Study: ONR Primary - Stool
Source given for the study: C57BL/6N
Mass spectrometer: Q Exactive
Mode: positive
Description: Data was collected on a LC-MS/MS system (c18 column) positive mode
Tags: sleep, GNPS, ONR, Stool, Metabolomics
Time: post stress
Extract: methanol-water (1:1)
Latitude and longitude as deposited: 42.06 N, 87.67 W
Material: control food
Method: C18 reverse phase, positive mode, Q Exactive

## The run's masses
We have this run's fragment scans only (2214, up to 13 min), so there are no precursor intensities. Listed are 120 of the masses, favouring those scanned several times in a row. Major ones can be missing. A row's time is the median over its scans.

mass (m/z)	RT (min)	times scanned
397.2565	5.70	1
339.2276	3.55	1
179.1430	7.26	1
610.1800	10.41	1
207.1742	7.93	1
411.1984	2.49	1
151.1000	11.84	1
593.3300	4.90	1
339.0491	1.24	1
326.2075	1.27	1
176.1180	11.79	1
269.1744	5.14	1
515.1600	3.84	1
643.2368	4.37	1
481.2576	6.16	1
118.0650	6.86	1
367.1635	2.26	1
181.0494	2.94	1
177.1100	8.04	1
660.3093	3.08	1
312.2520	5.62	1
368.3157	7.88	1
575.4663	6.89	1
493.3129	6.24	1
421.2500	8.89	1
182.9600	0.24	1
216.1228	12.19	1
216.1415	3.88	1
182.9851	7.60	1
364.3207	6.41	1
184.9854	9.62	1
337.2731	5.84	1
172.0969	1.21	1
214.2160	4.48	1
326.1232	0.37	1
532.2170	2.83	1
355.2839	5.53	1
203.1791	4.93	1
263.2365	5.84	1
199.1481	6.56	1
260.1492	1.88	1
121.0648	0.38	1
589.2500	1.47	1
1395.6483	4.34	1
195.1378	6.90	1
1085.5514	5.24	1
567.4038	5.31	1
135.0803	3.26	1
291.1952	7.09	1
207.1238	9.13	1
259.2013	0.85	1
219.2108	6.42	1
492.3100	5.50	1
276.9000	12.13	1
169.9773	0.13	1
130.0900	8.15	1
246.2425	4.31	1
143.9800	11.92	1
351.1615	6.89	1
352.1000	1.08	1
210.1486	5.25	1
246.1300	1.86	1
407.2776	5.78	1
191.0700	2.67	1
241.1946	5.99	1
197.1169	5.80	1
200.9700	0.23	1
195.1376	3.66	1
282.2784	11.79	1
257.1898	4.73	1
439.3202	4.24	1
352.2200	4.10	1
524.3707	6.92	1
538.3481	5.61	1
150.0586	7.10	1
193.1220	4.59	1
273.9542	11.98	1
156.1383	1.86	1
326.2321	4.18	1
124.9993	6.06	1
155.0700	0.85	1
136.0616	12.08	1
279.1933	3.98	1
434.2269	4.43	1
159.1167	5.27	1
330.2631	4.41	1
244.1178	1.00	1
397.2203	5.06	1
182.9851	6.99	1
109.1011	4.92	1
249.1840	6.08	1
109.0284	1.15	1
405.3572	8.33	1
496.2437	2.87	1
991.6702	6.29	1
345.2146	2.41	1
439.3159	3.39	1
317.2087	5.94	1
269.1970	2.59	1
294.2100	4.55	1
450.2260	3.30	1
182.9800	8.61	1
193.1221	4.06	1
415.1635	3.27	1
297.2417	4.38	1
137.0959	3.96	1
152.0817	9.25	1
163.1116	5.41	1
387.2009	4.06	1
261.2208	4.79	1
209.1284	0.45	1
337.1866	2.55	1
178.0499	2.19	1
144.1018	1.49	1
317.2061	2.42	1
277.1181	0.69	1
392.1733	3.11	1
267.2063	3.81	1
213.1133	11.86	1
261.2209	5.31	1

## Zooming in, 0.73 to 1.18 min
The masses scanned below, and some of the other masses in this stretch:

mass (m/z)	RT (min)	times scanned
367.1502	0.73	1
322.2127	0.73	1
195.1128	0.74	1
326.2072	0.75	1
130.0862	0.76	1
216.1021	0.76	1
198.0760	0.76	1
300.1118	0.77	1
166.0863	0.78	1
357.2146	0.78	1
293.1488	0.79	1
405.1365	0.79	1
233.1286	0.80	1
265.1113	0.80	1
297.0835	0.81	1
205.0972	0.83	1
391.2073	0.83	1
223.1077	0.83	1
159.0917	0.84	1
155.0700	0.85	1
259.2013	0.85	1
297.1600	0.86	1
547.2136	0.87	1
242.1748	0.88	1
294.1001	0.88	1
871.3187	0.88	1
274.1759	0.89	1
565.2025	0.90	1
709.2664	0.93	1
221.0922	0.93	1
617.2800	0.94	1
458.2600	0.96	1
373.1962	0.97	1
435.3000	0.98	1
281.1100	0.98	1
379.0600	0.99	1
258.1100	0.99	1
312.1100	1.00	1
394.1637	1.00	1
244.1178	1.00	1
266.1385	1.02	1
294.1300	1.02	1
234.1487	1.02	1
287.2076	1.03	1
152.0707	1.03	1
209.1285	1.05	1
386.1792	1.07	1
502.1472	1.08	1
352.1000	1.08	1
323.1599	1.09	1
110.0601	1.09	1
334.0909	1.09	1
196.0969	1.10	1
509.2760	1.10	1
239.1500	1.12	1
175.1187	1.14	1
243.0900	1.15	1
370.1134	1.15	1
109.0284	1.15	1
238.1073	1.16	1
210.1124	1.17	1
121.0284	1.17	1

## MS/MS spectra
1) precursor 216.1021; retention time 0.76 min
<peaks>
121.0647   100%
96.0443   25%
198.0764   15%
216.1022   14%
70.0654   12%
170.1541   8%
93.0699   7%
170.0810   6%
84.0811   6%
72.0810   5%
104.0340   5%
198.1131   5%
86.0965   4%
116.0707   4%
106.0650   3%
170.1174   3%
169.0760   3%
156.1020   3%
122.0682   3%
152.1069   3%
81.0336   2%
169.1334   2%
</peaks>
Composition C13H14NO2+; not identified further. Confidence 1.00.
Annotated peaks: 70.0654: C4H8N+; 84.0811: C5H10N+; 93.0699: C7H9+; 96.0443: C5H6NO+; 116.0707: C5H10NO2+; 121.0647: C8H9O+ (loss of C5H5NO); 216.1022: C13H14NO2+ precursor

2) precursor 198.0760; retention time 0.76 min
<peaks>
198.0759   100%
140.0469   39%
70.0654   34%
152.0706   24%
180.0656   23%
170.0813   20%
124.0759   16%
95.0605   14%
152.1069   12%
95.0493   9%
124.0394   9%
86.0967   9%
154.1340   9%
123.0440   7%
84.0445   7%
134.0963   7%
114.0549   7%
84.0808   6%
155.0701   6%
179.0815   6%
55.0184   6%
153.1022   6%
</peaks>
Composition C9H12NO4+; not identified further. Confidence 0.99.
Annotated peaks: 55.0184: C3H3O+; 70.0654: C4H8N+; 84.0445: C4H6NO+; 84.0808: C5H10N+; 95.0493: C6H7O+; 114.0549: C5H8NO2+ (loss of C4H4O2); 123.0440: C7H7O2+ (loss of C2H5NO2); 124.0394: C6H6NO2+ (loss of C3H6O2); 124.0759: C7H10NO+ (loss of C2H2O3); 140.0469: C7H8O3+•; 152.0706: C8H10NO2+ (loss of CH2O2); 155.0701: C8H11O3+ (loss of HNCO); 170.0813: C8H12NO3+ (loss of CO); 180.0656: C9H10NO3+ (loss of H2O); 198.0759: C9H12NO4+ precursor

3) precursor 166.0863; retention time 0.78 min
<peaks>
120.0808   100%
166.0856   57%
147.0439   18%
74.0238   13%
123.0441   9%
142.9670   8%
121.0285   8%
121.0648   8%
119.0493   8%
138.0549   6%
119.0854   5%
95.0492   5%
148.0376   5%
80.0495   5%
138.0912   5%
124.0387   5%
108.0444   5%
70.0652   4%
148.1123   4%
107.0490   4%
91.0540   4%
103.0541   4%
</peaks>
Composition C9H12NO2+; not identified further. Possibly formed in the source. Confidence 1.00.
Annotated peaks: 70.0652: C4H8N+ (loss of C5H4O2); 74.0238: C2H4NO2+ (loss of C7H8); 80.0495: C5H6N+ (loss of C4H6O2); 95.0492: C6H7O+ (loss of C3H5NO); 107.0490: C7H7O+ (loss of C2H5NO); 108.0444: C6H6NO+ (loss of C3H6O); 119.0493: C8H7O+ (loss of CH5NO); 120.0808: C8H10N+ (loss of CH2O2); 121.0285: C7H5O2+ (loss of C2H7N); 121.0648: C8H9O+ (loss of CH3NO); 123.0441: C7H7O2+ (loss of C2H5N); 124.0387: C6H6NO2+ (loss of C3H6); 138.0549: C7H8NO2+ (loss of C2H4); 138.0912: C8H12NO+ (loss of CO); 166.0856: C9H12NO2+ precursor

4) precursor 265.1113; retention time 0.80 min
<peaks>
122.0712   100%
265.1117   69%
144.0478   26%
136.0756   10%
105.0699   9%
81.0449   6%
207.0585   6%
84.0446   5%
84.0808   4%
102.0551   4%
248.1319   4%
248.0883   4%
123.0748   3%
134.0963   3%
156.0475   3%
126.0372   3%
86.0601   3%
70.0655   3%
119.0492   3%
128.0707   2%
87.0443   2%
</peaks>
Ion formula probably C12H17N4OS+. Confidence 0.80.
Annotated peaks: 81.0449: C4H5N2+; 84.0446: C4H6NO+; 84.0808: C5H10N+; 105.0699: C8H9+; 122.0712: C6H8N3+; 136.0756: C8H10NO+; 144.0478: C6H10NOS+; 207.0585: C10H11N2OS+ (loss of C2H6N2); 265.1117: C12H17N4OS+ precursor

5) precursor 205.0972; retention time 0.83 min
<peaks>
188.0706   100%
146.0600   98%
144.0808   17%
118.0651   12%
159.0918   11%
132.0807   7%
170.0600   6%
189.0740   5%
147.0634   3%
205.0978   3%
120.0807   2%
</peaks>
C11H12N2O2, seen as [M+H]+. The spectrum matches Tryptophan, NC(Cc1c[nH]c2ccccc12)C(=O)O (MSI level 2). Ambiguous: O=C(O)CNCc1c[nH]c2ccccc12 fits too.
Annotated peaks: 118.0651: C8H8N+ (loss of C3H5NO2); 132.0807: C9H10N+ (loss of C2H3NO2); 144.0808: C10H10N+ (loss of CH3NO2); 146.0600: C9H8NO+ (loss of C2H5NO); 159.0918: C10H11N2+ (loss of CH2O2); 170.0600: C11H8NO+ (loss of H2O + NH3); 188.0706: C11H10NO2+ (loss of NH3); 205.0978: C11H13N2O2+ precursor

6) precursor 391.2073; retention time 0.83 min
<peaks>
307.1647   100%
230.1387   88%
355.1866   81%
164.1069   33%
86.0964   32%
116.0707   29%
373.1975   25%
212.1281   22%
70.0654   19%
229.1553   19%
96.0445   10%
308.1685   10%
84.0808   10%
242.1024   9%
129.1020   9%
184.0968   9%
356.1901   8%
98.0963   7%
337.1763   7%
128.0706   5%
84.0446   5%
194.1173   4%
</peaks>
Ion C17H31N2O8+, likely [M+H]+ of C17H30N2O8; structure open. Confidence 0.96.
Possible structures for C17H30N2O8 [M+H]+ (probability): CC(C)CC(NCC(=O)C(O)C(O)C(O)CO)C(=O)N1CCCC1C(=O)O (in silico) (0.15); none of these (0.85)
Annotated peaks: 70.0654: C4H8N+; 84.0446: C4H6NO+; 84.0808: C5H10N+; 86.0964: C5H12N+; 96.0445: C5H6NO+; 98.0963: C6H12N+; 116.0707: C5H10NO2+; 128.0706: C6H10NO2+; 129.1020: C6H13N2O+; 164.1069: C10H14NO+; 184.0968: C9H14NO3+; 194.1173: C11H16NO2+; 212.1281: C11H18NO3+; 229.1553: C11H21N2O3+; 230.1387: C11H20NO4+; 242.1024: C11H16NO5+; 307.1647: C16H23N2O4+; 337.1763: C17H25N2O5+ (loss of 3 H2O); 355.1866: C17H27N2O6+ (loss of 2 H2O); 373.1975: C17H29N2O7+ (loss of H2O)

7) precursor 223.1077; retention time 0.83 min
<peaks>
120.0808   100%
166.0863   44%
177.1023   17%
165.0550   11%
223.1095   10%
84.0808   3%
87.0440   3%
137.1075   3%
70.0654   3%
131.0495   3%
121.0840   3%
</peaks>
Putatively Glycyl-L-phenylalanine (C11H14N2O3, [M+H]+): NCC(=O)NC(Cc1ccccc1)C(=O)O.
Annotated peaks: 120.0808: C8H10N+ phenylalanine immonium; 131.0495: C9H7O+ (loss of C2H8N2O2); 165.0550: C9H9O3+ (loss of C2H6N2); 166.0863: C9H12NO2+ from *NC(Cc1ccccc1)C(=O)O; 177.1023: C10H13N2O+ (loss of CH2O2); 223.1095: C11H15N2O3+ precursor

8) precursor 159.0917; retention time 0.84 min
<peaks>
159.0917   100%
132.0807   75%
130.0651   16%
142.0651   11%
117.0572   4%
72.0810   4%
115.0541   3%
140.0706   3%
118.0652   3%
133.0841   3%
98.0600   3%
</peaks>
Ion C10H11N2+, likely [M+H]+ of C10H10N2; structure open. Confidence 0.81.
Possible structures for C10H10N2 [M+H]+ (probability): 1,2,3,4-tetrahydropyrrolo[2,3-b]indole, c1ccc2c3c([nH]c2c1)NCC3 (0.15); none of these (0.85)
Annotated peaks: 115.0541: C9H7+ (loss of CH4N2); 130.0651: C9H8N+ (loss of CH3N); 132.0807: C9H10N+ (loss of HCN); 142.0651: C10H8N+ (loss of NH3); 159.0917: C10H11N2+ precursor

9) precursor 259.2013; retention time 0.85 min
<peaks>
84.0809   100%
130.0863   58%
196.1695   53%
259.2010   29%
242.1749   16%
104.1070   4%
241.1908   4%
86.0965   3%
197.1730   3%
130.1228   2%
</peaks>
Ion C13H27N2O3+, likely [M+H]+ of C13H26N2O3; structure open. Confidence 0.97. Class: Carboxylic acids and derivatives.
Annotated peaks: 84.0809: C5H10N+; 130.0863: C6H12NO2+; 196.1695: C12H22NO+ (loss of CH5NO2); 242.1749: C13H24NO3+ (loss of NH3); 259.2010: C13H27N2O3+ precursor

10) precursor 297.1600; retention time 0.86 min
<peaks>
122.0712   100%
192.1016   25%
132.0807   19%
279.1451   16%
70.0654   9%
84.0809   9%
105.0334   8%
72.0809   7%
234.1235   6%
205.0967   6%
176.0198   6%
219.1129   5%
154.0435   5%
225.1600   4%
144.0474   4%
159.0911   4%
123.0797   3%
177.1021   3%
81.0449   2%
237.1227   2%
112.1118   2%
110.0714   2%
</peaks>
Small ions: 132.0807 C9H10N+, 122.0712 C6H8N3+, 84.0809 C5H10N+, 72.0809 C4H10N+, 70.0654 C4H8N+.

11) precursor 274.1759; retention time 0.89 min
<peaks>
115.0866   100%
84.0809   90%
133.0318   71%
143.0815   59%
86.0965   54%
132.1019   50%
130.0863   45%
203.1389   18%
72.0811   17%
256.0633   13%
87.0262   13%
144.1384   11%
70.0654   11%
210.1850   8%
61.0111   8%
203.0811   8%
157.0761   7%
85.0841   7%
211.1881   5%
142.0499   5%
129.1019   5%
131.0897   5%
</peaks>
Ion C12H24N3O4+, likely [M+H]+ of C12H23N3O4; structure open. Confidence 0.99.
Possible structures for C12H23N3O4 [M+H]+ (probability): Ala-Ala-Leu, CC(C)CC(NC(=O)C(C)NC(=O)C(C)N)C(=O)O (0.07); Ala-Ala-Ile, CCC(C)C(NC(=O)C(C)NC(=O)C(C)N)C(=O)O (0.03); none of these (0.90)
Annotated peaks: 70.0654: C4H8N+; 72.0811: C4H10N+; 84.0809: C5H10N+; 86.0965: C5H12N+; 115.0866: C5H11N2O+; 129.1019: C6H13N2O+; 130.0863: C6H12NO2+; 132.1019: C6H14NO2+; 142.0499: C6H8NO3+; 143.0815: C6H11N2O2+; 144.1384: C8H18NO+; 157.0761: C10H9N2+; 203.1389: C9H19N2O3+ (loss of C3H5NO)

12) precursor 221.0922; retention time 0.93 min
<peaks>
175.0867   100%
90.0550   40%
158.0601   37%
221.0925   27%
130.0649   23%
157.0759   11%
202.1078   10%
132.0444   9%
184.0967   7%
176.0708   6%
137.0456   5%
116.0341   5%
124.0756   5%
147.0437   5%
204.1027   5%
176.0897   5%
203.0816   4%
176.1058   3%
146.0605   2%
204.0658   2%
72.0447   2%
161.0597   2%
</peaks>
[M+H]+ of C11H12N2O3; best candidate, uncertain: Oxindolylalanine, NC(CC1C(=O)Nc2ccccc21)C(=O)O. Confidence 0.55.
Possible structures for C11H12N2O3 [M+H]+ (probability): Oxindolylalanine, NC(CC1C(=O)Nc2ccccc21)C(=O)O (0.55); 2-(3-amino-2-oxo-3,4-dihydro-1H-quinolin-4-yl)acetic acid, NC1C(=O)Nc2ccccc2C1CC(=O)O (0.04); 2-amino-3-(3-hydroxyindol-3-yl)propanoic acid, NC(CC1(O)C=Nc2ccccc21)C(=O)O (0.04); O=C(O)C1CC2(O)c3ccccc3NC2N1 (0.04); none of these (0.33)
Annotated peaks: 90.0550: C3H8NO2+; 116.0341: C4H6NO3+; 124.0756: C7H10NO+ (loss of C4H3NO2); 130.0649: C9H8N+ (loss of C2H5NO3); 132.0444: C8H6NO+ (loss of C3H7NO2); 147.0437: C9H7O2+ (loss of C2H6N2O); 157.0759: C10H9N2+ (loss of CH2O2 + H2O); 158.0601: C10H8NO+ (loss of CH5NO2); 175.0867: C10H11N2O+ (loss of CH2O2); 176.0708: C10H10NO2+ (loss of CH3NO); 203.0816: C11H11N2O2+ (loss of H2O); 221.0925: C11H13N2O3+ precursor

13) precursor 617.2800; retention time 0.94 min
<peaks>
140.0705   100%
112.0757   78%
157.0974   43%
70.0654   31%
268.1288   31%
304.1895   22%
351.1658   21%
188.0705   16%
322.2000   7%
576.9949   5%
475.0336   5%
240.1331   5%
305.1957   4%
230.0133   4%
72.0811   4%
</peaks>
Ion C25H41N6O12+, likely [M+H]+ of C25H40N6O12; structure open. Confidence 0.96.
Possible structures for C25H40N6O12 [M+H]+ (probability): CC(=O)N1CCCC1C(=O)NC(CCC(N)=O)C(=O)NC(C(=O)NC(CCC(=O)O)C(=O)NC(C(=O)O)C(C)O)C(C)O (in silico) (0.19); none of these (0.81)
Annotated peaks: 70.0654: C4H8N+; 112.0757: C6H10NO+; 140.0705: C7H10NO2+; 157.0974: C7H13N2O2+; 188.0705: C11H10NO2+; 230.0133: C4H8NO10+; 268.1288: C12H18N3O4+

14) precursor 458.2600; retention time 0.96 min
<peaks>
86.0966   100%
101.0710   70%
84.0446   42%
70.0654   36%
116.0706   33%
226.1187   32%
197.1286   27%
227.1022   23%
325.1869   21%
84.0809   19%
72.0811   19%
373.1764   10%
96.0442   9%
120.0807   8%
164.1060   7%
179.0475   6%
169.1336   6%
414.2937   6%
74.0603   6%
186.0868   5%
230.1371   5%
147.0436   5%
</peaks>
Ion C20H36N5O7+, likely [M+H]+ of C20H35N5O7; structure open. Confidence 0.98.
Possible structures for C20H35N5O7 [M+H]+ (probability): CC(C)CC(N)C(=O)NC(C(=O)NC(CCC(N)=O)C(=O)N1CCCC1C(=O)O)C(C)O (in silico) (0.07); CCC(C)C(N)C(=O)NC(C(=O)NC(CCC(N)=O)C(=O)N1CCCC1C(=O)O)C(C)O (in silico) (0.04); none of these (0.89)
Annotated peaks: 70.0654: C4H8N+; 72.0811: C4H10N+; 74.0603: C3H8NO+; 84.0446: C4H6NO+; 84.0809: C5H10N+; 86.0966: C5H12N+; 96.0442: C5H6NO+; 101.0710: C4H9N2O+; 116.0706: C5H10NO2+; 120.0807: C8H10N+; 147.0436: C9H7O2+; 169.1336: C9H17N2O+; 186.0868: C7H12N3O3+; 197.1286: C10H17N2O2+; 226.1187: C10H16N3O3+; 227.1022: C10H15N2O4+; 325.1869: C15H25N4O4+

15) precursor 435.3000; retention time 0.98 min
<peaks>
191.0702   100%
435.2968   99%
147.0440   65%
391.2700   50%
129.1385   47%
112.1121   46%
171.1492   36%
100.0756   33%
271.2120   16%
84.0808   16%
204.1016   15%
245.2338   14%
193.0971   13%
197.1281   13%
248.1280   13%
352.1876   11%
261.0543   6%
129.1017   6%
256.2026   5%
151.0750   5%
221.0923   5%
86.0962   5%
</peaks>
Small ions: 171.1492 C9H19N2O+, 129.1385 C7H17N2+, 112.1121 C7H14N+, 100.0756 C5H10NO+, 84.0808 C5H10N+. Often a marker: 84.0808 (lysine or pipecolate immonium); isomers are possible.

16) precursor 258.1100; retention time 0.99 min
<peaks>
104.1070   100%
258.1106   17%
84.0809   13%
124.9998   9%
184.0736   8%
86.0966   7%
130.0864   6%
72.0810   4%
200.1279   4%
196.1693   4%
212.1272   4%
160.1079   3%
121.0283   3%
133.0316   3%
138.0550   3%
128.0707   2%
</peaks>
Level 3: C8H21NO6P | [M]+ | Glycero-3-phosphocholine or isomer | C[N+](C)(C)CCOP(=O)(O)OCC(O)CO.
Annotated peaks: 86.0966: C5H12N+; 104.1070: C5H14NO+; 124.9998: C2H6O4P+; 184.0736: C5H15NO4P+ (loss of C3H6O2); 258.1106: C8H21NO6P+ precursor

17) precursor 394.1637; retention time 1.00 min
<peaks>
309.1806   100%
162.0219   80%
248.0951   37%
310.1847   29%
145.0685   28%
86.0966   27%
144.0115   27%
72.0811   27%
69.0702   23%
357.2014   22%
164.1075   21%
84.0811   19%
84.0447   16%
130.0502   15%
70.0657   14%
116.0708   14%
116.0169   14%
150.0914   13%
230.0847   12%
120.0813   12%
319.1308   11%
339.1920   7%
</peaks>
Neutral losses: C2H5NO2 to 319.1308. Small ions: 164.1075 C10H14NO+, 150.0914 C9H12NO+, 130.0502 C5H8NO3+, 120.0813 C8H10N+, 116.0708 C5H10NO2+, 86.0966 C5H12N+, 84.0811 C5H10N+, 84.0447 C4H6NO+, 72.0811 C4H10N+, 70.0657 C4H8N+, 69.0702 C5H9+. Often a marker: 86.0966 (leucine or isoleucine immonium), 84.0811 (lysine or pipecolate immonium), 84.0447 (glutamate or glutamine fragment); isomers are possible.

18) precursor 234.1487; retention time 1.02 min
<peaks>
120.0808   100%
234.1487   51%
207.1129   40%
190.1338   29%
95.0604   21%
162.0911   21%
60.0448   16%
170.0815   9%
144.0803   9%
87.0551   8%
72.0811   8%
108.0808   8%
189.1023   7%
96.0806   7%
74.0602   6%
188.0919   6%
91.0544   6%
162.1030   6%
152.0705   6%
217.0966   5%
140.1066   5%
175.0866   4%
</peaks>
Composition C14H20NO2+; not identified further. Confidence 0.94.
Annotated peaks: 60.0448: C2H6NO+; 72.0811: C4H10N+; 74.0602: C3H8NO+; 91.0544: C7H7+; 96.0806: C6H10N+; 108.0808: C7H10N+; 120.0808: C8H10N+; 140.1066: C8H14NO+ (loss of C6H6O); 144.0803: C10H10N+ (loss of C4H10O2); 152.0705: C8H10NO2+ (loss of C6H10); 162.0911: C10H12NO+ (loss of C4H8O); 234.1487: C14H20NO2+ precursor

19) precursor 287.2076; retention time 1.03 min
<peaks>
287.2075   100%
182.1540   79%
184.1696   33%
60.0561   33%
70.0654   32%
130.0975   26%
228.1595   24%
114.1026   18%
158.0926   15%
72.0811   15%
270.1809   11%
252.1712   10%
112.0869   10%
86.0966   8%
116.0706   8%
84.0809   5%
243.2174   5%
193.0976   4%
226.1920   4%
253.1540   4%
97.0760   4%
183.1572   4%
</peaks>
Ion C13H27N4O3+, likely [M+H]+ of C13H26N4O3; structure open. Confidence 0.98.
Annotated peaks: 70.0654: C4H8N+; 72.0811: C4H10N+; 84.0809: C5H10N+; 86.0966: C5H12N+; 97.0760: C5H9N2+; 112.0869: C5H10N3+; 114.1026: C5H12N3+; 116.0706: C5H10NO2+; 130.0975: C5H12N3O+; 158.0926: C6H12N3O2+; 182.1540: C11H20NO+; 184.1696: C11H22NO+; 226.1920: C12H24N3O+ (loss of CH3NO2); 228.1595: C12H22NO3+ (loss of CH5N3); 243.2174: C12H27N4O+ (loss of CO2); 252.1712: C13H22N3O2+ (loss of H2O + NH3); 270.1809: C13H24N3O3+ (loss of NH3); 287.2075: C13H27N4O3+ precursor

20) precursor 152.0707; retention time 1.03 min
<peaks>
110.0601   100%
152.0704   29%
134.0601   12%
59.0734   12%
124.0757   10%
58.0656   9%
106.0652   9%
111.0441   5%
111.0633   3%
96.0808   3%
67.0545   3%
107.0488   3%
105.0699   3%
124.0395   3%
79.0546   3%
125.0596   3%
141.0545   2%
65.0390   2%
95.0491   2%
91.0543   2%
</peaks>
Composition C8H10NO2+; not identified further. Confidence 1.00.
Annotated peaks: 106.0652: C7H8N+ (loss of CH2O2); 110.0601: C6H8NO+ (loss of C2H2O); 111.0441: C6H7O2+ (loss of C2H3N); 124.0757: C7H10NO+ (loss of CO); 134.0601: C8H8NO+ (loss of H2O); 152.0704: C8H10NO2+ precursor

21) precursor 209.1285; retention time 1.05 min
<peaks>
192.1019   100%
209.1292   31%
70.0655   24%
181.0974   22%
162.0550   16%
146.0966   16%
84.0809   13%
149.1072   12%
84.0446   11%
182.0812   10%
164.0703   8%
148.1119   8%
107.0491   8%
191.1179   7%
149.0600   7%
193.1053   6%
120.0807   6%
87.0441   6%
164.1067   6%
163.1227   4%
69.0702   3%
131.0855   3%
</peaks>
Composition C11H17N2O2+; not identified further. Confidence 0.95.
Annotated peaks: 70.0655: C4H8N+; 84.0446: C4H6NO+; 84.0809: C5H10N+; 87.0441: C4H7O2+; 107.0491: C7H7O+; 120.0807: C8H10N+ (loss of C3H7NO2); 146.0966: C10H12N+ (loss of CH5NO2); 148.1119: C10H14N+ (loss of CH3NO2); 149.0600: C9H9O2+ (loss of C2H8N2); 149.1072: C9H13N2+ (loss of C2H4O2); 164.0703: C9H10NO2+ (loss of C2H7N); 164.1067: C10H14NO+ (loss of CH3NO); 181.0974: C9H13N2O2+ (loss of C2H4); 191.1179: C11H15N2O+ (loss of H2O); 192.1019: C11H14NO2+ (loss of NH3); 209.1292: C11H17N2O2+ precursor

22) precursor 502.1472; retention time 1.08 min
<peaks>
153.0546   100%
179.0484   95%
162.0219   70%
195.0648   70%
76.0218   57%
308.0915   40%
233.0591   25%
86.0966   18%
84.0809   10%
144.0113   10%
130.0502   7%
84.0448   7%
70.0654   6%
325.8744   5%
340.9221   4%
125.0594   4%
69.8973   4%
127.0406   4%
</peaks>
Ion C20H28N3O10S+, likely [M+H]+ of C20H27N3O10S; structure open. Confidence 1.00.
Annotated peaks: 70.0654: C4H8N+; 76.0218: C2H6NS+; 84.0448: C4H6NO+; 84.0809: C5H10N+; 86.0966: C5H12N+; 125.0594: C7H9O2+; 130.0502: C5H8NO3+; 144.0113: C5H6NO2S+; 153.0546: C8H9O3+; 162.0219: C5H8NO3S+; 195.0648: C10H11O4+

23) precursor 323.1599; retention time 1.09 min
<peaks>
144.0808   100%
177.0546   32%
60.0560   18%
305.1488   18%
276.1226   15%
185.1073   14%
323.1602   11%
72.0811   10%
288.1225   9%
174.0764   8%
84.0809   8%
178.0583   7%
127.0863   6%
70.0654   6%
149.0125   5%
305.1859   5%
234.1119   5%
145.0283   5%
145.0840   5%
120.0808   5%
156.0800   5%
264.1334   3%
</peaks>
Ion C16H23N2O5+, likely [M+H]+ of C16H22N2O5; structure open. Confidence 0.94.
Annotated peaks: 70.0654: C4H8N+; 72.0811: C4H10N+; 84.0809: C5H10N+; 120.0808: C8H10N+; 127.0863: C6H11N2O+; 144.0808: C10H10N+; 145.0283: C9H5O2+; 156.0800: C11H10N+; 174.0764: C7H12NO4+; 177.0546: C10H9O3+; 185.1073: C12H13N2+; 234.1119: C13H16NO3+ (loss of C3H7NO2); 276.1226: C15H18NO4+ (loss of CH5NO); 288.1225: C16H18NO4+ (loss of H2O + NH3); 305.1488: C16H21N2O4+ (loss of H2O); 323.1602: C16H23N2O5+ precursor

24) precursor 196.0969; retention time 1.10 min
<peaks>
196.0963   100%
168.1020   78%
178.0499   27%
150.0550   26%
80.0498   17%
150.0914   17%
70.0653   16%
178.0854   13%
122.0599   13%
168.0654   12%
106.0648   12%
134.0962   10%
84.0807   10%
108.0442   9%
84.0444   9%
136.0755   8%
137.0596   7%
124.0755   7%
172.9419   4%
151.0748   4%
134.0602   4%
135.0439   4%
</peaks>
Composition C10H14NO3+; not identified further. Confidence 1.00.
Annotated peaks: 70.0653: C4H8N+; 80.0498: C5H6N+; 84.0444: C4H6NO+; 84.0807: C5H10N+; 106.0648: C7H8N+ (loss of C3H6O3); 108.0442: C6H6NO+ (loss of C4H8O2); 122.0599: C7H8NO+ (loss of C3H6O2); 124.0755: C7H10NO+ (loss of C3H4O2); 134.0602: C8H8NO+ (loss of C2H6O2); 134.0962: C9H12N+ (loss of CH2O3); 135.0439: C8H7O2+ (loss of C2H7NO); 136.0755: C8H10NO+ (loss of C2H4O2); 137.0596: C8H9O2+ (loss of C2H5NO); 150.0550: C8H8NO2+ (loss of C2H6O); 150.0914: C9H12NO+ (loss of CH2O2); 151.0748: C9H11O2+ (loss of CH3NO); 168.0654: C8H10NO3+ (loss of C2H4); 168.1020: C9H14NO2+ (loss of CO); 178.0854: C10H12NO2+ (loss of H2O); 196.0963: C10H14NO3+ precursor

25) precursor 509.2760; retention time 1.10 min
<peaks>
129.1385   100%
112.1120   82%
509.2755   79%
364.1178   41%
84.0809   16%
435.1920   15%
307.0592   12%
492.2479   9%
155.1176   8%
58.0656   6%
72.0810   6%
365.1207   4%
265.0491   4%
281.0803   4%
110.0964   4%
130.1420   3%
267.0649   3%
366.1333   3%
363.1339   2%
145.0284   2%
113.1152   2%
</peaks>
Ion C28H37N4O5+, likely [M+H]+ of C28H36N4O5; structure open. Confidence 0.98.
Annotated peaks: 58.0656: C3H8N+; 72.0810: C4H10N+; 84.0809: C5H10N+; 112.1120: C7H14N+; 129.1385: C7H17N2+; 155.1176: C8H15N2O+; 265.0491: C16H9O4+; 307.0592: C18H11O5+; 364.1178: C21H18NO5+; 435.1920: C25H27N2O5+ (loss of C3H10N2); 492.2479: C28H34N3O5+ (loss of NH3); 509.2755: C28H37N4O5+ precursor

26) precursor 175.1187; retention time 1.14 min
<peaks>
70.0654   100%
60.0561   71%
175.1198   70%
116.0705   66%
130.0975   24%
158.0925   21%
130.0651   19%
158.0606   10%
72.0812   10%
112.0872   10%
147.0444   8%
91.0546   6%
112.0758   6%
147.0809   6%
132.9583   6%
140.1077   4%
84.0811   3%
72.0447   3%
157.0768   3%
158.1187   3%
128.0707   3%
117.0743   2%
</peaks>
Tentative: Arginine (C6H14N4O2, [M+H]+), N=C(N)NCCCC(N)C(=O)O, or a close isomer.
Annotated peaks: 70.0654: C4H8N+; 72.0812: C4H10N+; 112.0872: C5H10N3+ (loss of CH5NO2); 116.0705: C5H10NO2+ (loss of CH5N3); 130.0975: C5H12N3O+ (loss of CH3NO); 158.0925: C6H12N3O2+ (loss of NH3); 175.1198: C6H15N4O2+ precursor

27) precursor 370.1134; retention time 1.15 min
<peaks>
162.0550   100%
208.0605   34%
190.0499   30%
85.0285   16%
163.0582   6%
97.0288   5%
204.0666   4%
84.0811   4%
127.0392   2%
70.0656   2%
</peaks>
Ion C16H20NO9+, likely [M+H]+ of C16H19NO9; structure open. Confidence 0.99.
Possible structures for C16H19NO9 [M+H]+ (probability): 7-hydroxy-2-oxindole-3-acetic acid beta-glucoside, O=C(O)CC1C(=O)Nc2c(OC3OC(CO)C(O)C(O)C3O)cccc21 (0.15); none of these (0.85)
Annotated peaks: 85.0285: C4H5O2+; 97.0288: C5H5O2+; 162.0550: C9H8NO2+; 190.0499: C10H8NO3+; 208.0605: C10H10NO4+

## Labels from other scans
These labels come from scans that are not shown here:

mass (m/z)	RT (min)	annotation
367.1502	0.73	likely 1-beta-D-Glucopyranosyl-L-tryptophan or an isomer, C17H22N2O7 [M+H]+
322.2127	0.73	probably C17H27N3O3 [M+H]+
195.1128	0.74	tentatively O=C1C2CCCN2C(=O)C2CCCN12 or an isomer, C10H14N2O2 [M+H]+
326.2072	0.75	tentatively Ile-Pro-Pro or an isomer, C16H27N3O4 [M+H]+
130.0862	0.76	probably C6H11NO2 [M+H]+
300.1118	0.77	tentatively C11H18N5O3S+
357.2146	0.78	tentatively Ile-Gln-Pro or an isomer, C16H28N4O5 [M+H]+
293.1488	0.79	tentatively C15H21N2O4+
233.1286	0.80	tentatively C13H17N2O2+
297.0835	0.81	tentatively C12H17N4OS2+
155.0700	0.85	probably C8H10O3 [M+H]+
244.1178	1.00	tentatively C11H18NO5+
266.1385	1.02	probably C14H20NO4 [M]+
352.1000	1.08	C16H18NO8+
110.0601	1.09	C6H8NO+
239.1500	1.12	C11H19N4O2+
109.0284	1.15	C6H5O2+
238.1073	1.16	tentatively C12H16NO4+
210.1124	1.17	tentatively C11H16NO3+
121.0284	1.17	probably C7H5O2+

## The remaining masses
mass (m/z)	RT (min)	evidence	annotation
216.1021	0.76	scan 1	C13H14NO2+
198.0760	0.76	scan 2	C9H12NO4+
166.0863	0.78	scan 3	C9H12NO2+
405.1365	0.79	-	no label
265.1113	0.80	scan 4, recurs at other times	tentatively C12H17N4OS+ (perhaps background, or a peak's tail)
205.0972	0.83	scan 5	putatively Tryptophan or an isomer, C11H12N2O2 [M+H]+
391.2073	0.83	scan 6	probably C17H30N2O8 [M+H]+
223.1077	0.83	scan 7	putatively Glycyl-L-phenylalanine, C11H14N2O3 [M+H]+
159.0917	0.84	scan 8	probably C10H10N2 [M+H]+
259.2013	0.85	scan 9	probably C13H26N2O3 [M+H]+
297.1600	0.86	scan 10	no label
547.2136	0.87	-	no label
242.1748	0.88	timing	probably [M+H-NH3]+ of the molecule that gives 259.2013 (C13H26N2O3)
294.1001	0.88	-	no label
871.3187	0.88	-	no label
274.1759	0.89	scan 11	probably C12H23N3O4 [M+H]+
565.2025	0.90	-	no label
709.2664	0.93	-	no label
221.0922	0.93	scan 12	tentatively Oxindolylalanine, C11H12N2O3 [M+H]+
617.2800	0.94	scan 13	probably C25H40N6O12 [M+H]+
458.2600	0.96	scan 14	probably C20H35N5O7 [M+H]+
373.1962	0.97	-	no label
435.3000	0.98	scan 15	no label
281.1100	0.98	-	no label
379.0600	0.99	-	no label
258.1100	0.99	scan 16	tentatively Glycero-3-phosphocholine or an isomer, C8H21NO6P [M]+
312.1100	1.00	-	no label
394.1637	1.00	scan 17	no label
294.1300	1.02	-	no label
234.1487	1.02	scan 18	C14H20NO2+
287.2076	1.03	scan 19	probably C13H26N4O3 [M+H]+
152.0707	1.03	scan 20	C8H10NO2+
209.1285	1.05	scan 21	C11H17N2O2+
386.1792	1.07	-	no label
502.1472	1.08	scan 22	probably C20H27N3O10S [M+H]+
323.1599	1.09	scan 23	probably C16H22N2O5 [M+H]+
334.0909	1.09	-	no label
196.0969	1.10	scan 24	C10H14NO3+
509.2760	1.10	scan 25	probably C28H36N4O5 [M+H]+
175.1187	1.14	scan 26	tentatively Arginine or an isomer, C6H14N4O2 [M+H]+
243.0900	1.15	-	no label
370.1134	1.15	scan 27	probably C16H19NO9 [M+H]+

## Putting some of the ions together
- At 0.85 min, 2 masses probably come from one molecule, C13H26N2O3: 259.2013 [M+H]+ and 242.1748 [M+H-NH3]+.